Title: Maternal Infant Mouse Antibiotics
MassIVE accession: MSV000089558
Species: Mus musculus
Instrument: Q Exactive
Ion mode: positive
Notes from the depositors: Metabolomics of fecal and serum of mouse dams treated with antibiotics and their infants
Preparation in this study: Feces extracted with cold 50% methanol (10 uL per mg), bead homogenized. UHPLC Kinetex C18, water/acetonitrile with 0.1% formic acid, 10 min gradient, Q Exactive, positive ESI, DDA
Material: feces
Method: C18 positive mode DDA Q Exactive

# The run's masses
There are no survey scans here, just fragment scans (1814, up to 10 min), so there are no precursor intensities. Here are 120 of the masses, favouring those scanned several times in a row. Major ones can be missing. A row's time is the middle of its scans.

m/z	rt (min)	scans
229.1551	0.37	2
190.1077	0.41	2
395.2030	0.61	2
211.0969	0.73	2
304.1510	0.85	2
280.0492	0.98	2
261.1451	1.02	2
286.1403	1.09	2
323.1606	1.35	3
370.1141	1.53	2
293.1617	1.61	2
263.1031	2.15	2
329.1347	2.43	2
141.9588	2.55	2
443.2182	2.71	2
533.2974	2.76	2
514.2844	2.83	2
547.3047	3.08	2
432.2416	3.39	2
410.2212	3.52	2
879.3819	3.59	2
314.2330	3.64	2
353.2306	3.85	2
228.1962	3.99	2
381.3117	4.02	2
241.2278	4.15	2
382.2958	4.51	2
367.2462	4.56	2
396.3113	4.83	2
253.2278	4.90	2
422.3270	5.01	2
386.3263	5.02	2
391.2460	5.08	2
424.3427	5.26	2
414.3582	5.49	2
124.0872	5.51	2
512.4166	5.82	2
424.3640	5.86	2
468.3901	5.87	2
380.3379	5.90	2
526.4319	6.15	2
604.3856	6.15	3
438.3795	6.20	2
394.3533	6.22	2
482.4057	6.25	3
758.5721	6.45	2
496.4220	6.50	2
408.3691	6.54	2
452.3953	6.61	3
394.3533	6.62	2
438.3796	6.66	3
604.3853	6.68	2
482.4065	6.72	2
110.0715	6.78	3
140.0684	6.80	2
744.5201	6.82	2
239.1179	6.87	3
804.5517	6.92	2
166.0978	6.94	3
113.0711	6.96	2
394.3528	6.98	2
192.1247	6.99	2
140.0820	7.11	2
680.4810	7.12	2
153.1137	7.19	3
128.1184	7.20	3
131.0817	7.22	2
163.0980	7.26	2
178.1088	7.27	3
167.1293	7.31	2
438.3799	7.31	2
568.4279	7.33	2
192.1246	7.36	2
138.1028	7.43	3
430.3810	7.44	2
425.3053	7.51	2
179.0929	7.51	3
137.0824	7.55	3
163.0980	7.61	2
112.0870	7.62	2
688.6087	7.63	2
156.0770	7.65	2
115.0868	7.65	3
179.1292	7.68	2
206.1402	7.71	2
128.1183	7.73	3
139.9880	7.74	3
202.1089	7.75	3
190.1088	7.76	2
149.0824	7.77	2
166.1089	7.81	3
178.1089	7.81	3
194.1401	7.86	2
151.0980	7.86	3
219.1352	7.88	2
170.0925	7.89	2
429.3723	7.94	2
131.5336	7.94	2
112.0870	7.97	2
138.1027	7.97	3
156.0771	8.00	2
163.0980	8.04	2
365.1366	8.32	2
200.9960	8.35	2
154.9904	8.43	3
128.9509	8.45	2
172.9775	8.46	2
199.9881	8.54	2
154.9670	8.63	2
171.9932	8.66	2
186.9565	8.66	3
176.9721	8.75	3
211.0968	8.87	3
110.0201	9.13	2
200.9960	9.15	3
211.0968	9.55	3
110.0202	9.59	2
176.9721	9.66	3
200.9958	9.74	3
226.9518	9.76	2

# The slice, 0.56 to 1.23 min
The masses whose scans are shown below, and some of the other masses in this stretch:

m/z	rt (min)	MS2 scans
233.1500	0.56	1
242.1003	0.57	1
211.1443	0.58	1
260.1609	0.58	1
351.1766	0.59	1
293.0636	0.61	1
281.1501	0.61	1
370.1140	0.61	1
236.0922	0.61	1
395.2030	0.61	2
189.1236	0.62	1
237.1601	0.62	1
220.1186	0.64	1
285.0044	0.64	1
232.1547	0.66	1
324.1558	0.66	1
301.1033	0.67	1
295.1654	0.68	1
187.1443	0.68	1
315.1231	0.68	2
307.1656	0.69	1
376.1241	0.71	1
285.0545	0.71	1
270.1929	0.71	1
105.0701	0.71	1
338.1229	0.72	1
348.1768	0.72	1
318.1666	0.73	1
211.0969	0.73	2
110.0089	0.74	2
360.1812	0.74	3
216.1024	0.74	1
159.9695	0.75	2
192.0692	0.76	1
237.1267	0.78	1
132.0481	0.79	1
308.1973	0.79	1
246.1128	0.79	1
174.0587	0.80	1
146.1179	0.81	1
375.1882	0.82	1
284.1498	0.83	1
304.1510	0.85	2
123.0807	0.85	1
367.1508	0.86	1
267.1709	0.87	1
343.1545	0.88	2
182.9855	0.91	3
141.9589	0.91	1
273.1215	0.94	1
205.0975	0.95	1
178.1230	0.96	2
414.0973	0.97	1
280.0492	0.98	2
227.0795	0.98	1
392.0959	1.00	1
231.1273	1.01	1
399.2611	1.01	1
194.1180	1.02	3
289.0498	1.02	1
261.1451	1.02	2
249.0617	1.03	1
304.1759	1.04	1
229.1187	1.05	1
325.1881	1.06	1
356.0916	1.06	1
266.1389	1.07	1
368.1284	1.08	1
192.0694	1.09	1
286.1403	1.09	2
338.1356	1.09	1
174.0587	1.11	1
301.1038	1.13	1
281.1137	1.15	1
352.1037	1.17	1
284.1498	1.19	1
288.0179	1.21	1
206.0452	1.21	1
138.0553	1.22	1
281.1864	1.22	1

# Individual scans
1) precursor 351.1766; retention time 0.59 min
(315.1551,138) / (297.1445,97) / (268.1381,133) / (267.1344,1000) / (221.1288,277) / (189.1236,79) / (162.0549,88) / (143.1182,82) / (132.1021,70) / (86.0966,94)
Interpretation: Ion C14H27N2O8+, likely [M+H]+ of C14H26N2O8; structure open. (p = 0.95). Likely class: Carboxylic acids and derivatives.
Assigned peaks:
86.0966: C5H12N+
132.1021: C6H14NO2+
143.1182: C7H15N2O+
162.0549: C9H8NO2+
189.1236: C8H17N2O3+
221.1288: C12H17N2O2+
267.1344: C13H19N2O4+
297.1445: C14H21N2O5+ (loss of 3 H2O)
315.1551: C14H23N2O6+ (loss of 2 H2O)

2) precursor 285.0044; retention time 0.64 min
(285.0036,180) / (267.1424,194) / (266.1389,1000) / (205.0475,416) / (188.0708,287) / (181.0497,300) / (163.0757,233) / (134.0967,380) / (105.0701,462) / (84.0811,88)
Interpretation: Precursor loses SO3 to 205.0475. Small ions: 84.0811 C5H10N+.

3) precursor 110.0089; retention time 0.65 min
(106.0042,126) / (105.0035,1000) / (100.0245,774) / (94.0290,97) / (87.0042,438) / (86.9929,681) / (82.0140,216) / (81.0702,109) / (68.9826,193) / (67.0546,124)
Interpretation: Probably not a sample metabolite as such: magnesium adduct ion, MgC3H4NO2+. (p = 0.88)

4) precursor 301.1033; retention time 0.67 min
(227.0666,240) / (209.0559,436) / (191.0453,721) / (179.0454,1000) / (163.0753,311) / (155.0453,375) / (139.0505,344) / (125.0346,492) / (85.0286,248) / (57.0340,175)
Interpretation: Ion C12H17N2O7+, likely [M+H]+ of C12H16N2O7; structure open. (p = 0.96).
Assigned peaks:
57.0340: C3H5O+
85.0286: C4H5O2+
125.0346: C5H5N2O2+
139.0505: C6H7N2O2+
155.0453: C6H7N2O3+
163.0753: C10H11O2+
179.0454: C8H7N2O3+
191.0453: C9H7N2O3+
209.0559: C9H9N2O4+ (loss of C3H8O3)
227.0666: C9H11N2O5+ (loss of C3H6O2)

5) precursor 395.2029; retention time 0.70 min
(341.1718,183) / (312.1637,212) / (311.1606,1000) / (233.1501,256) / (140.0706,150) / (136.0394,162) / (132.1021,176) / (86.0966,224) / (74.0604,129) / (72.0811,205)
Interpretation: Best ion formula, uncertain: C16H31N2O9+. (p = 0.77).
Assigned peaks:
72.0811: C4H10N+
74.0604: C3H8NO+
86.0966: C5H12N+
132.1021: C6H14NO2+
136.0394: C7H6NO2+
140.0706: C7H10NO2+
233.1501: C10H21N2O4+
311.1606: C15H23N2O5+
341.1718: C16H25N2O6+ (loss of 3 H2O)
Possible structures for C16H30N2O9 [M+H]+ (probability):
0.06 COC(=O)C(NC(=O)C(N)C(C)OC1OC(CO)C(O)C(O)C1O)C(C)C
0.04 NC(CCCCNC(=O)CCCOC1OC(CO)C(O)C(O)C1O)C(=O)O
0.90 none of these

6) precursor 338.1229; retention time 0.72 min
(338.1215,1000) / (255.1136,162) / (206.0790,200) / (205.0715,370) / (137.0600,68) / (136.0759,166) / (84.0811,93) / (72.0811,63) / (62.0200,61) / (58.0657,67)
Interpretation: Small ions: 137.0600 C8H9O2+, 136.0759 C8H10NO+, 84.0811 C5H10N+, 72.0811 C4H10N+, 58.0657 C3H8N+. Commonly read as 136.0759 (tyrosine immonium), 84.0811 (lysine or pipecolate immonium), though other structures fit. Ranked ion formulas (unconfirmed): C16H20NO7+ 0.20.

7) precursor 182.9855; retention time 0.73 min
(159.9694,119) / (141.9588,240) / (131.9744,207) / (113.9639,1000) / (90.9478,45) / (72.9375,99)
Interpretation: Reads as inorganic or metal-containing ion. (p = 0.80)

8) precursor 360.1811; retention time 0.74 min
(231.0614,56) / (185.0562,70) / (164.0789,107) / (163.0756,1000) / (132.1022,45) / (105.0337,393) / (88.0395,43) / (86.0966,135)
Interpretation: Tentatively Di(propylene glycol) dibenzoate, CC(COCC(C)OC(=O)c1ccccc1)OC(=O)c1ccccc1 (C20H22O5, [M+NH4]+). (p = 0.61). Likely class: Benzene and substituted derivatives.
Assigned peaks:
105.0337: C7H5O+
163.0756: C10H11O2+
Possible structures for C20H22O5 [M+NH4]+ (probability):
0.61 Di(propylene glycol) dibenzoate, CC(COCC(C)OC(=O)c1ccccc1)OC(=O)c1ccccc1
0.14 2-(2-benzoyloxypropoxy)propyl benzoate, CC(COC(=O)c1ccccc1)OCC(C)OC(=O)c1ccccc1
0.06 2-(1-benzoyloxypropan-2-yloxy)propyl benzoate, CC(COC(=O)c1ccccc1)OC(C)COC(=O)c1ccccc1
0.04 3-(3-benzoyloxypropoxy)propyl benzoate, O=C(OCCCOCCCOC(=O)c1ccccc1)c1ccccc1
0.15 none of these

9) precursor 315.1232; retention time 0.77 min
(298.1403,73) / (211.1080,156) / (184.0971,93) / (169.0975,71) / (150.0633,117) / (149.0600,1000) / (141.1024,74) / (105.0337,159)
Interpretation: Tentatively Diethylene glycol dibenzoate, O=C(OCCOCCOC(=O)c1ccccc1)c1ccccc1 (C18H18O5, [M+H]+). A better scan would help confirm this. (p = 0.56).
Assigned peaks:
105.0337: C7H5O+
149.0600: C9H9O2+
Possible structures for C18H18O5 [M+H]+ (probability):
0.56 Diethylene glycol dibenzoate, O=C(OCCOCCOC(=O)c1ccccc1)c1ccccc1
0.44 none of these

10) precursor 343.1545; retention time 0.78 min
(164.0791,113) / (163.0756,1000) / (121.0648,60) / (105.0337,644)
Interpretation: Tentatively Di(propylene glycol) dibenzoate, CC(COCC(C)OC(=O)c1ccccc1)OC(=O)c1ccccc1 (C20H22O5, [M+H]+). (p = 0.60). Likely class: Benzene and substituted derivatives.
Assigned peaks:
105.0337: C7H5O+
121.0648: C8H9O+
163.0756: C10H11O2+
Possible structures for C20H22O5 [M+H]+ (probability):
0.60 Di(propylene glycol) dibenzoate, CC(COCC(C)OC(=O)c1ccccc1)OC(=O)c1ccccc1
0.11 2-(2-benzoyloxypropoxy)propyl benzoate, CC(COC(=O)c1ccccc1)OCC(C)OC(=O)c1ccccc1
0.10 3-(3-benzoyloxypropoxy)propyl benzoate, O=C(OCCCOCCCOC(=O)c1ccccc1)c1ccccc1
0.09 2-(1-benzoyloxypropan-2-yloxy)propyl benzoate, CC(COC(=O)c1ccccc1)OC(C)COC(=O)c1ccccc1
0.10 none of these

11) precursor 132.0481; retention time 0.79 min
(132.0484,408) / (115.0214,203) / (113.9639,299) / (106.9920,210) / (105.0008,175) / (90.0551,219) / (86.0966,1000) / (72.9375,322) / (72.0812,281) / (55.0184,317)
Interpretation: Precursor loses NH3 to 115.0214. Small ions: 72.0812 C4H10N+, 55.0184 C3H3O+.

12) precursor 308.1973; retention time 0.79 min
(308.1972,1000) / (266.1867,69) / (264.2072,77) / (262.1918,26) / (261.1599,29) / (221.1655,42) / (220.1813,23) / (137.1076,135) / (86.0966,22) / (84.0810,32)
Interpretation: Ion formula C16H26N3O3+; adduct and structure open. A better scan would help confirm this. (p = 0.96).
Assigned peaks:
84.0810: C5H10N+
86.0966: C5H12N+
137.1076: C8H13N2+
220.1813: C13H22N3+ (loss of C3H4O3)
221.1655: C13H21N2O+ (loss of C3H5NO2)
261.1599: C15H21N2O2+ (loss of CH5NO)
262.1918: C15H24N3O+ (loss of CH2O2)
264.2072: C15H26N3O+ (loss of CO2)
266.1867: C14H24N3O2+ (loss of C2H2O)
308.1972: C16H26N3O3+ (precursor)

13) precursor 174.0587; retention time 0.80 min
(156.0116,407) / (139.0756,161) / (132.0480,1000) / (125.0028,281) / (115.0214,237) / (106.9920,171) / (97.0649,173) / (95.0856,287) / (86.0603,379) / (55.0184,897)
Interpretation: Best ion formula, uncertain: C7H12NO2S+. (p = 0.54).
Assigned peaks:
55.0184: C3H3O+
86.0603: C4H8NO+ (loss of C3H4OS)
95.0856: C7H11+ (loss of HNO2S)
97.0649: C6H9O+ (loss of CH3NOS)
115.0214: C5H7OS+ (loss of C2H5NO)
132.0480: C5H10NOS+ (loss of C2H2O)
Possible structures (probability):
0.28 3-(2-acetamidoethylsulfanyl)propanoic acid, CC(=O)NCCSCCC(=O)O as [M+H-H2O]+
0.10 S-(2-acetamidoethyl) prop-2-enethioate, C=CC(=O)SCCNC(C)=O as [M+H]+
0.03 CC(=O)NCCSC(=O)C(C)O as [M+H-H2O]+ (in silico)
0.59 none of these

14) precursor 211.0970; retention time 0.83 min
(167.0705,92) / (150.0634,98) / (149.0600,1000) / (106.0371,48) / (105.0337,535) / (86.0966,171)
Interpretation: Small ions: 167.0705 C9H11O3+.

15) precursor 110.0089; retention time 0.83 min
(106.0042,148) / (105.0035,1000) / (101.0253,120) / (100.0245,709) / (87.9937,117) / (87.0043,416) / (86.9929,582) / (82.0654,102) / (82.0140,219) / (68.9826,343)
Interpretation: Probably not a sample metabolite as such: magnesium adduct ion, MgC3H4NO2+. (p = 0.79)

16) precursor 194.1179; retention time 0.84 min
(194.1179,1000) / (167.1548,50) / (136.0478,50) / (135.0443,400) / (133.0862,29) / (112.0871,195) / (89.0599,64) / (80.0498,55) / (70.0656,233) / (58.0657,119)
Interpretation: Ion C11H16NO2+, likely [M+H]+ of C11H15NO2; structure open. (p = 0.88).
Assigned peaks:
58.0657: C3H8N+
70.0656: C4H8N+
80.0498: C5H6N+
135.0443: C8H7O2+ (loss of C3H9N)
194.1179: C11H16NO2+ (precursor)
Possible structures for C11H15NO2 [M+H]+ (probability):
0.07 Butyl 4-aminobenzoate, CCCCOC(=O)c1ccc(N)cc1
0.04 CCC(N)Cc1ccc2cc1OCO2
0.03 CNC(C)Cc1cccc(C(=O)O)c1 (in silico)
0.86 none of these

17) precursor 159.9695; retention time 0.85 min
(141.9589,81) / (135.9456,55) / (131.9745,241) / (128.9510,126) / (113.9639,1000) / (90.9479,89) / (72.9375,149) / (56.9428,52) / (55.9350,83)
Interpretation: Reads as inorganic or metal-containing ion. (p = 0.80)

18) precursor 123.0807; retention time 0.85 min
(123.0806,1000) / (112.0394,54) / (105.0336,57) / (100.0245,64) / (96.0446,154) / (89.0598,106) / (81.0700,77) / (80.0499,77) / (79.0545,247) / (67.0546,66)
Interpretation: Ion formula C8H11O+; adduct and structure open.

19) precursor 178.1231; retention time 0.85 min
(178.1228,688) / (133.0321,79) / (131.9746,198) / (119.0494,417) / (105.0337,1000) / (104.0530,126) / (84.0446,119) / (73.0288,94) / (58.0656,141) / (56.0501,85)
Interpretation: Best ion formula, uncertain: C11H16NO+. (p = 0.66).
Assigned peaks:
56.0501: C3H6N+
58.0656: C3H8N+
84.0446: C4H6NO+ (loss of C7H10)
105.0337: C7H5O+ (loss of C4H11N)
119.0494: C8H7O+ (loss of C3H9N)
178.1228: C11H16NO+ (precursor)
Possible structures for C11H16NO [M]+ (probability):
0.10 trimethyl(phenacyl)azanium, C[N+](C)(C)CC(=O)c1ccccc1
0.90 none of these

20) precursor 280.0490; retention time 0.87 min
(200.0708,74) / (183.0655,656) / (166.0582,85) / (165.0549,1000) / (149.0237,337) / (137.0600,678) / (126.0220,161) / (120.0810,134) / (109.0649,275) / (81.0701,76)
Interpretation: Best ion formula, uncertain: C9H14NO7S+. (p = 0.82).
Assigned peaks:
81.0701: C6H9+
109.0649: C7H9O+
137.0600: C8H9O2+
149.0237: C8H5O3+
183.0655: C9H11O4+ (loss of H3NO3S)
Possible structures for C9H10O7S [M+NH4]+ (probability):
0.14 3-(3-hydroxy-5-sulfooxyphenyl)propanoic acid, O=C(O)CCc1cc(O)cc(OS(=O)(=O)O)c1
0.06 3-(3,5-dihydroxyphenyl)-1-propanoic acid sulphate, O=C(CCc1cc(O)cc(O)c1)OS(=O)(=O)O
0.80 none of these

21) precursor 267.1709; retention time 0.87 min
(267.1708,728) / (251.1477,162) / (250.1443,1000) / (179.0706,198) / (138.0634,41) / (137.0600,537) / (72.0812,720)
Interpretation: [M+H]+ of C14H22N2O3, probably COc1cc(CCC(=O)NCCCCN)ccc1O. (p = 0.76). Likely class: Phenols.
Assigned peaks:
72.0812: C4H10N+
137.0600: C8H9O2+
179.0706: C10H11O3+ (loss of C4H12N2)
250.1443: C14H20NO3+ (loss of NH3)
267.1708: C14H23N2O3+ (precursor)
Possible structures for C14H22N2O3 [M+H]+ (probability):
0.76 COc1cc(CCC(=O)NCCCCN)ccc1O
0.24 none of these

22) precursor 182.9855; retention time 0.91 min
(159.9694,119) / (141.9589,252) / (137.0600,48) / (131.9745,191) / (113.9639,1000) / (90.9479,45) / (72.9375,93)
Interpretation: Reads as inorganic or metal-containing ion. (p = 0.80)

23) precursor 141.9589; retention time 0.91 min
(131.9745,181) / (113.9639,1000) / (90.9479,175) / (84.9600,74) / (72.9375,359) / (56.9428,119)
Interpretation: Reads as inorganic or metal-containing ion. (p = 0.80)

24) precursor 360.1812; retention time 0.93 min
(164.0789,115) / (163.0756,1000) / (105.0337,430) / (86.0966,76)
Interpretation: Tentatively Di(propylene glycol) dibenzoate, CC(COCC(C)OC(=O)c1ccccc1)OC(=O)c1ccccc1 (C20H22O5, [M+NH4]+). (p = 0.63). Likely class: Benzene and substituted derivatives.
Assigned peaks:
105.0337: C7H5O+
163.0756: C10H11O2+
Possible structures for C20H22O5 [M+NH4]+ (probability):
0.63 Di(propylene glycol) dibenzoate, CC(COCC(C)OC(=O)c1ccccc1)OC(=O)c1ccccc1
0.14 2-(2-benzoyloxypropoxy)propyl benzoate, CC(COC(=O)c1ccccc1)OCC(C)OC(=O)c1ccccc1
0.06 2-(1-benzoyloxypropan-2-yloxy)propyl benzoate, CC(COC(=O)c1ccccc1)OC(C)COC(=O)c1ccccc1
0.04 3-(3-benzoyloxypropoxy)propyl benzoate, O=C(OCCCOCCCOC(=O)c1ccccc1)c1ccccc1
0.13 none of these

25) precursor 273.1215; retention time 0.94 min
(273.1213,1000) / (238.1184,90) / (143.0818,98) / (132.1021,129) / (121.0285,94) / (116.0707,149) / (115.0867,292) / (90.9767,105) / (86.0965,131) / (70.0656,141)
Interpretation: Ion C13H18N2NaO3+, likely [M+Na]+ of C13H18N2O3; structure open. (p = 0.70).
Assigned peaks:
70.0656: C4H8N+
86.0965: C5H12N+
115.0867: C5H11N2O+
116.0707: C5H10NO2+
121.0285: C7H5O2+
132.1021: C6H14NO2+
143.0818: C6H11N2O2+
273.1213: C13H18N2NaO3+ (precursor)

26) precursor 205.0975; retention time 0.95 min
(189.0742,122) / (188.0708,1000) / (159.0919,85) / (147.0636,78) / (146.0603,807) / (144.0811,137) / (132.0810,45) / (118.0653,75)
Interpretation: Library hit: Tryptophan; C11H12N2O2; [M+H]+; [nH]1cc(CC(N)C(=O)O)c2ccccc12. Ambiguous: O=C(O)CNCc1c[nH]c2ccccc12 fits too. (Organoheterocyclic compounds > Indoles and derivatives).
Assigned peaks:
118.0653: C8H8N+ (loss of C3H5NO2)
132.0810: C9H10N+ (loss of C2H3NO2)
144.0811: C10H10N+ (loss of CH3NO2)
146.0603: C9H8NO+ (loss of C2H5NO)
159.0919: C10H11N2+ (loss of CH2O2)
188.0708: C11H10NO2+ (loss of NH3)

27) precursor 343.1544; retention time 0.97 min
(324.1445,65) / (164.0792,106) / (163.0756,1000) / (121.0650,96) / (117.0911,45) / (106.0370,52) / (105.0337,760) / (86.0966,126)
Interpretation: Small ions: 121.0650 C8H9O+, 86.0966 C5H12N+.

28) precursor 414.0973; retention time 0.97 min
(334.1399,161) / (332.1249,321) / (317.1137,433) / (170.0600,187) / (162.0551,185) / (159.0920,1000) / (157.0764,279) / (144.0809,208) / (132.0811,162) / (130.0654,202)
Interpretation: Ion C16H20N3O8S+, likely [M+H]+ of C16H19N3O8S; structure open. (p = 0.95). Likely class: Carboxylic acids and derivatives.
Assigned peaks:
130.0654: C9H8N+
132.0811: C9H10N+
144.0809: C10H10N+
157.0764: C10H9N2+
159.0920: C10H11N2+
162.0551: C9H8NO2+
317.1137: C16H17N2O5+ (loss of H3NO3S)
332.1249: C16H18N3O5+ (loss of H2O3S)
334.1399: C16H20N3O5+ (loss of SO3)
Possible structures for C16H19N3O8S [M+H]+ (probability):
0.07 O=C(O)CCC(NC(=O)C(Cc1c[nH]c2ccccc12)NS(=O)(=O)O)C(=O)O (in silico)
0.04 NC(Cc1c[nH]c2ccccc12)C(=O)NC(CCC(=O)OS(=O)(=O)O)C(=O)O (in silico)
0.03 NC(Cc1cn(S(=O)(=O)O)c2ccccc12)C(=O)NC(CCC(=O)O)C(=O)O (in silico)
0.86 none of these

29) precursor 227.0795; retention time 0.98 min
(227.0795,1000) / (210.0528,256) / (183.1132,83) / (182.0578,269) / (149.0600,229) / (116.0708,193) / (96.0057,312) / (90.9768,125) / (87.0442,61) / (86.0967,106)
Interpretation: Comes out with scan 26, and the two masses fit one molecule, C11H12N2O2, as [M+H]+ there and [M+Na]+ here. Tentatively Tryptophan, NC(Cc1c[nH]c2ccccc12)C(=O)O (C11H12N2O2, [M+Na]+). (p = 0.70). Likely class: Indoles and derivatives.
Assigned peaks:
87.0442: C4H7O2+
96.0057: C2H3NNaO2+
116.0708: C5H10NO2+
149.0600: C9H9O2+ (loss of C2H3N2Na)
182.0578: C10H9NNaO+ (loss of CH3NO)
210.0528: C11H9NNaO2+ (loss of NH3)
227.0795: C11H12N2NaO2+ (precursor)
Possible structures for C11H12N2O2 [M+Na]+ (probability):
0.70 Tryptophan, NC(Cc1c[nH]c2ccccc12)C(=O)O
0.04 Isotryptophan, NC(Cc1cc2ccccc2[nH]1)C(=O)O
0.26 none of these

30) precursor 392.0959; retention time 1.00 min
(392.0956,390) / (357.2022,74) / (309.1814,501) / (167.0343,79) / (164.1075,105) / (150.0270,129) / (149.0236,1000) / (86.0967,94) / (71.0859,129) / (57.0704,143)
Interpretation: Best ion formula, uncertain: C16H19NNaO9+. Another ion of the same compound would help confirm this. (p = 0.67).
Assigned peaks:
57.0704: C4H9+
71.0859: C5H11+
86.0967: C5H12N+
149.0236: C8H5O3+
164.1075: C10H14NO+
167.0343: C8H7O4+
392.0956: C16H19NNaO9+ (precursor)

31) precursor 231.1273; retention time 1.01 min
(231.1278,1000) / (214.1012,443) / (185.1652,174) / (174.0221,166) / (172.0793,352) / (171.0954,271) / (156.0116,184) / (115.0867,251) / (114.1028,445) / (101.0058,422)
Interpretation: Ion C9H19N4OS+, likely [M+H]+ of C9H18N4OS; structure open. (p = 0.93). Likely class: Carboxylic acids and derivatives.
Assigned peaks:
101.0058: C4H5OS+
114.1028: C5H12N3+
115.0867: C5H11N2O+
171.0954: C8H15N2S+ (loss of CH4N2O)
172.0793: C8H14NOS+ (loss of CH5N3)
214.1012: C9H16N3OS+ (loss of NH3)
231.1278: C9H19N4OS+ (precursor)
Possible structures for C9H18N4OS [M+H]+ (probability):
0.16 CSC=CC(=O)NCCCCNC(=N)N (in silico)
0.04 CSC=CC(=O)NC(=N)NCCCCN (in silico)
0.80 none of these

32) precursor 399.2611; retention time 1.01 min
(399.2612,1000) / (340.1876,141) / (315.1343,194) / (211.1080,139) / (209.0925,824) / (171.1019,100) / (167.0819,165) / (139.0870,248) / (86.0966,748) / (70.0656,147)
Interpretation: Precursor loses C3H9N to 340.1876. Small ions: 171.1019 C9H15O3+, 167.0819 C8H11N2O2+, 139.0870 C7H11N2O+, 86.0966 C5H12N+, 70.0656 C4H8N+. Commonly read as 86.0966 (leucine or isoleucine immonium), 70.0656 (proline immonium), though other structures fit. Ranked ion formulas (unconfirmed): C19H35N4O5+ 0.14.

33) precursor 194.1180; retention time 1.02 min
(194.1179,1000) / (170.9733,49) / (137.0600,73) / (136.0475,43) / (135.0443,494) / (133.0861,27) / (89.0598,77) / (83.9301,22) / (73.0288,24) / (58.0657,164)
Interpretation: Best ion formula, uncertain: C11H16NO2+. (p = 0.66).
Assigned peaks:
58.0657: C3H8N+
73.0288: C3H5O2+
135.0443: C8H7O2+ (loss of C3H9N)
137.0600: C8H9O2+ (loss of C3H7N)
194.1179: C11H16NO2+ (precursor)
Possible structures for C11H16NO2 [M]+ (probability):
0.37 (3-carboxyphenyl)methyl-trimethylazanium, C[N+](C)(C)Cc1cccc(C(=O)O)c1
0.05 (4-carboxyphenyl)methyl-trimethylazanium, C[N+](C)(C)Cc1ccc(C(=O)O)cc1
0.58 none of these

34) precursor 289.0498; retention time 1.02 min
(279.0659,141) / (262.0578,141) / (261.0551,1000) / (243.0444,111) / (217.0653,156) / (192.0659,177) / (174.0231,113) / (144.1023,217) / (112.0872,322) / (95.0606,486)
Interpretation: Best ion formula, uncertain: C10H13N2O6S+. A better scan would help confirm this. (p = 0.70).
Assigned peaks:
95.0606: C5H7N2+
174.0231: C6H8NO3S+
192.0659: C10H10NO3+ (loss of H3NO3S)
217.0653: C8H13N2O3S+ (loss of C2O3)
243.0444: C9H11N2O4S+ (loss of CH2O2)
261.0551: C9H13N2O5S+ (loss of CO)
Possible structures for C10H9NO6S [M+NH4]+ (probability):
0.37 O=C(O)Cc1c[nH]c2ccc(OS(=O)(=O)O)cc12
0.63 none of these

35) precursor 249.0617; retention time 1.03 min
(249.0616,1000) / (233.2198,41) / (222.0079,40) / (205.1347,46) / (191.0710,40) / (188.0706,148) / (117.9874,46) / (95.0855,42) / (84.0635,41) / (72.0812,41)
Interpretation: Appears at about the same time as scan 26, and together they fit one molecule, C11H12N2O2, as [M+H]+ there and [M+2Na-H]+ here. Going by this scan only: Small ions: 95.0855 C7H11+.

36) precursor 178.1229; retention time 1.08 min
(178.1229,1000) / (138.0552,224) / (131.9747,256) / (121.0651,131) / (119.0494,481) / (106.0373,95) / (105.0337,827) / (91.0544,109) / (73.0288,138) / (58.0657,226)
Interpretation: Best ion formula, uncertain: C11H16NO+. (p = 0.66).
Assigned peaks:
58.0657: C3H8N+
91.0544: C7H7+ (loss of C4H9NO)
105.0337: C7H5O+ (loss of C4H11N)
119.0494: C8H7O+ (loss of C3H9N)
121.0651: C8H9O+ (loss of C3H7N)
178.1229: C11H16NO+ (precursor)
Possible structures for C11H16NO [M]+ (probability):
0.10 trimethyl(phenacyl)azanium, C[N+](C)(C)CC(=O)c1ccccc1
0.90 none of these

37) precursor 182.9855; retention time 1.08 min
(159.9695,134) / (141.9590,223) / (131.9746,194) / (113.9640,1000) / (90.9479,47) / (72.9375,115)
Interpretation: Reads as inorganic or metal-containing ion. (p = 0.80)

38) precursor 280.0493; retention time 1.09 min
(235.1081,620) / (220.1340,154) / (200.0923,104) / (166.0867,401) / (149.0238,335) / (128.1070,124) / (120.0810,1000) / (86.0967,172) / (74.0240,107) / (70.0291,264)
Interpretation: Best ion formula, uncertain: C9H14NO7S+. A better scan would help confirm this. (p = 0.80).
Assigned peaks:
149.0238: C8H5O3+
200.0923: C9H14NO4+ (loss of SO3)

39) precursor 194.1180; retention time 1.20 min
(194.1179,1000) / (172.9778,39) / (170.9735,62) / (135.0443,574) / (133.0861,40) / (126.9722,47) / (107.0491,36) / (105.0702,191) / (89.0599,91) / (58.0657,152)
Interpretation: Best ion formula, uncertain: C11H16NO2+. (p = 0.66).
Assigned peaks:
58.0657: C3H8N+
105.0702: C8H9+ (loss of C3H7NO2)
107.0491: C7H7O+ (loss of C4H9NO)
135.0443: C8H7O2+ (loss of C3H9N)
194.1179: C11H16NO2+ (precursor)
Possible structures for C11H16NO2 [M]+ (probability):
0.36 (3-carboxyphenyl)methyl-trimethylazanium, C[N+](C)(C)Cc1cccc(C(=O)O)c1
0.05 (4-carboxyphenyl)methyl-trimethylazanium, C[N+](C)(C)Cc1ccc(C(=O)O)cc1
0.59 none of these

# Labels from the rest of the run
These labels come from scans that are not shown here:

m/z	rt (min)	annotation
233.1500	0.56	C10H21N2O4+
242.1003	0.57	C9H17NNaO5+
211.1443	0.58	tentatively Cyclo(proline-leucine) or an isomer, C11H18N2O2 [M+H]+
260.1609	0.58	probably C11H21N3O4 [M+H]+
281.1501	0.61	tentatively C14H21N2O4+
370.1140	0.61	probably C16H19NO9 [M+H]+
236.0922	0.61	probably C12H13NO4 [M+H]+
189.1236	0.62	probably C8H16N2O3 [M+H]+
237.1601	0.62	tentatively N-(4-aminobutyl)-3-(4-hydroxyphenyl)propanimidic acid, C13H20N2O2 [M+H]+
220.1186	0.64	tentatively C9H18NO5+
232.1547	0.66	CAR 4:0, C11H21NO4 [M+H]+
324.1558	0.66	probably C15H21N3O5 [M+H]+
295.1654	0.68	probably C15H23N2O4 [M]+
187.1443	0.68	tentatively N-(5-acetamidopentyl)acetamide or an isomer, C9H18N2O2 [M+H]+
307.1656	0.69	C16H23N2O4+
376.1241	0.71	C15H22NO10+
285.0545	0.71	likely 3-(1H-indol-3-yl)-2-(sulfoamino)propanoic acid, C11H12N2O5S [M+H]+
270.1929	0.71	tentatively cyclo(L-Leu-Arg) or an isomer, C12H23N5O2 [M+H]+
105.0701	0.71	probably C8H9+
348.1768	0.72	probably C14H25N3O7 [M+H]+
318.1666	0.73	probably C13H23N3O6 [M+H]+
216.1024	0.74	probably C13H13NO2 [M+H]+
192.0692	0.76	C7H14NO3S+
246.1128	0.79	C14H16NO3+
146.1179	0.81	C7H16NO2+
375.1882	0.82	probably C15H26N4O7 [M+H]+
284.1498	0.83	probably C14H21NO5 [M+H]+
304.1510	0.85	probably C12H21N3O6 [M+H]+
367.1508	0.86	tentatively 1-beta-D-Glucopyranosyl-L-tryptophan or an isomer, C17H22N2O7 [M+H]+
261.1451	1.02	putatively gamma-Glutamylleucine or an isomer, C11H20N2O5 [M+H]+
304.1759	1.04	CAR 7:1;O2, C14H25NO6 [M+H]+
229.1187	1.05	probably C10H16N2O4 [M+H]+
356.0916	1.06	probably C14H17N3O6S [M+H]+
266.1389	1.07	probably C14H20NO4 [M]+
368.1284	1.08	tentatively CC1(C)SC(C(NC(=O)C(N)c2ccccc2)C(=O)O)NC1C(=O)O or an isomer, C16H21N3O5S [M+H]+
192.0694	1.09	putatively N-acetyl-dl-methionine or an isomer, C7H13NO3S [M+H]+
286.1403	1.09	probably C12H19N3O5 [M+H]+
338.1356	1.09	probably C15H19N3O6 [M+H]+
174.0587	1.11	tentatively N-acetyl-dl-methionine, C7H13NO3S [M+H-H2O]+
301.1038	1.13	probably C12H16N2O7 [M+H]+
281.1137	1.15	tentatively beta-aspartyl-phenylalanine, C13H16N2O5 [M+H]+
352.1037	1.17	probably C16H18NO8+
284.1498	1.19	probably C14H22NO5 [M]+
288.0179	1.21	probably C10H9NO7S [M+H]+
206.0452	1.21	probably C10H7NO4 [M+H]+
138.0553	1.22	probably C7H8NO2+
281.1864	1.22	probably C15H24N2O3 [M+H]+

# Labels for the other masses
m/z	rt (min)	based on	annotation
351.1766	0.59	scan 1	probably C14H26N2O8 [M+H]+
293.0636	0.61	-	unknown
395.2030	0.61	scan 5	tentatively C16H31N2O9+
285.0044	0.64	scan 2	unknown
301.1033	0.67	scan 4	probably C12H16N2O7 [M+H]+
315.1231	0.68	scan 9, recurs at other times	tentatively Diethylene glycol dibenzoate, C18H18O5 [M+H]+, usually a lab contaminant (perhaps background, or a peak's tail)
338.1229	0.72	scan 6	unknown
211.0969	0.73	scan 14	unknown
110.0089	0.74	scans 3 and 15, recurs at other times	probably a magnesium adduct ion (perhaps background, or a peak's tail)
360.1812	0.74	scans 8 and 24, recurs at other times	tentatively Di(propylene glycol) dibenzoate, C20H22O5 [M+NH4]+, usually a lab contaminant (perhaps background, or a peak's tail)
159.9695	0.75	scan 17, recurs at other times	probably an inorganic or metal-containing ion (perhaps background, or a peak's tail)
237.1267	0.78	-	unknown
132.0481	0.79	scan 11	unknown
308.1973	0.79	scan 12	probably C16H26N3O3+
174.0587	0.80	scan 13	tentatively C7H12NO2S+
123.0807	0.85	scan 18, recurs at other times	probably C8H11O+ (perhaps background, or a peak's tail)
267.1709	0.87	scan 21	likely COc1cc(CCC(=O)NCCCCN)ccc1O, C14H22N2O3 [M+H]+
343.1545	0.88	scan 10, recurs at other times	tentatively Di(propylene glycol) dibenzoate, C20H22O5 [M+H]+, usually a lab contaminant (perhaps background, or a peak's tail)
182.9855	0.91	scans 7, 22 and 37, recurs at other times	probably an inorganic or metal-containing ion (perhaps background, or a peak's tail)
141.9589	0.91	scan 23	probably an inorganic or metal-containing ion
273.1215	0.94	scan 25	probably C13H18N2O3 [M+Na]+
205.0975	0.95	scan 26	putatively Tryptophan or an isomer, C11H12N2O2 [M+H]+
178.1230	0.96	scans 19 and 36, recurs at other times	tentatively C11H16NO+ (perhaps background, or a peak's tail)
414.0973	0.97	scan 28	probably C16H19N3O8S [M+H]+
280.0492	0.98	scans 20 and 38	tentatively C9H14NO7S+
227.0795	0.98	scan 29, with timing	probably [M+Na]+ of the molecule that gives 205.0975 (putatively Tryptophan or an isomer)
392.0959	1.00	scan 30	tentatively C16H19NNaO9+
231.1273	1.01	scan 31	probably C9H18N4OS [M+H]+
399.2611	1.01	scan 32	unknown
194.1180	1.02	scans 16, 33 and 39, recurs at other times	probably C11H15NO2 [M+H]+ (perhaps background, or a peak's tail)
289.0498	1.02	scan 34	tentatively C10H13N2O6S+
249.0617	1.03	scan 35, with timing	probably [M+2Na-H]+ of the molecule that gives 205.0975 (putatively Tryptophan or an isomer)
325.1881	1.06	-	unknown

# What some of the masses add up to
- At 0.95 min, 3 masses probably come from one molecule, putatively Tryptophan or an isomer (C11H12N2O2): 205.0975 [M+H]+, 227.0795 [M+Na]+ and 249.0617 [M+2Na-H]+.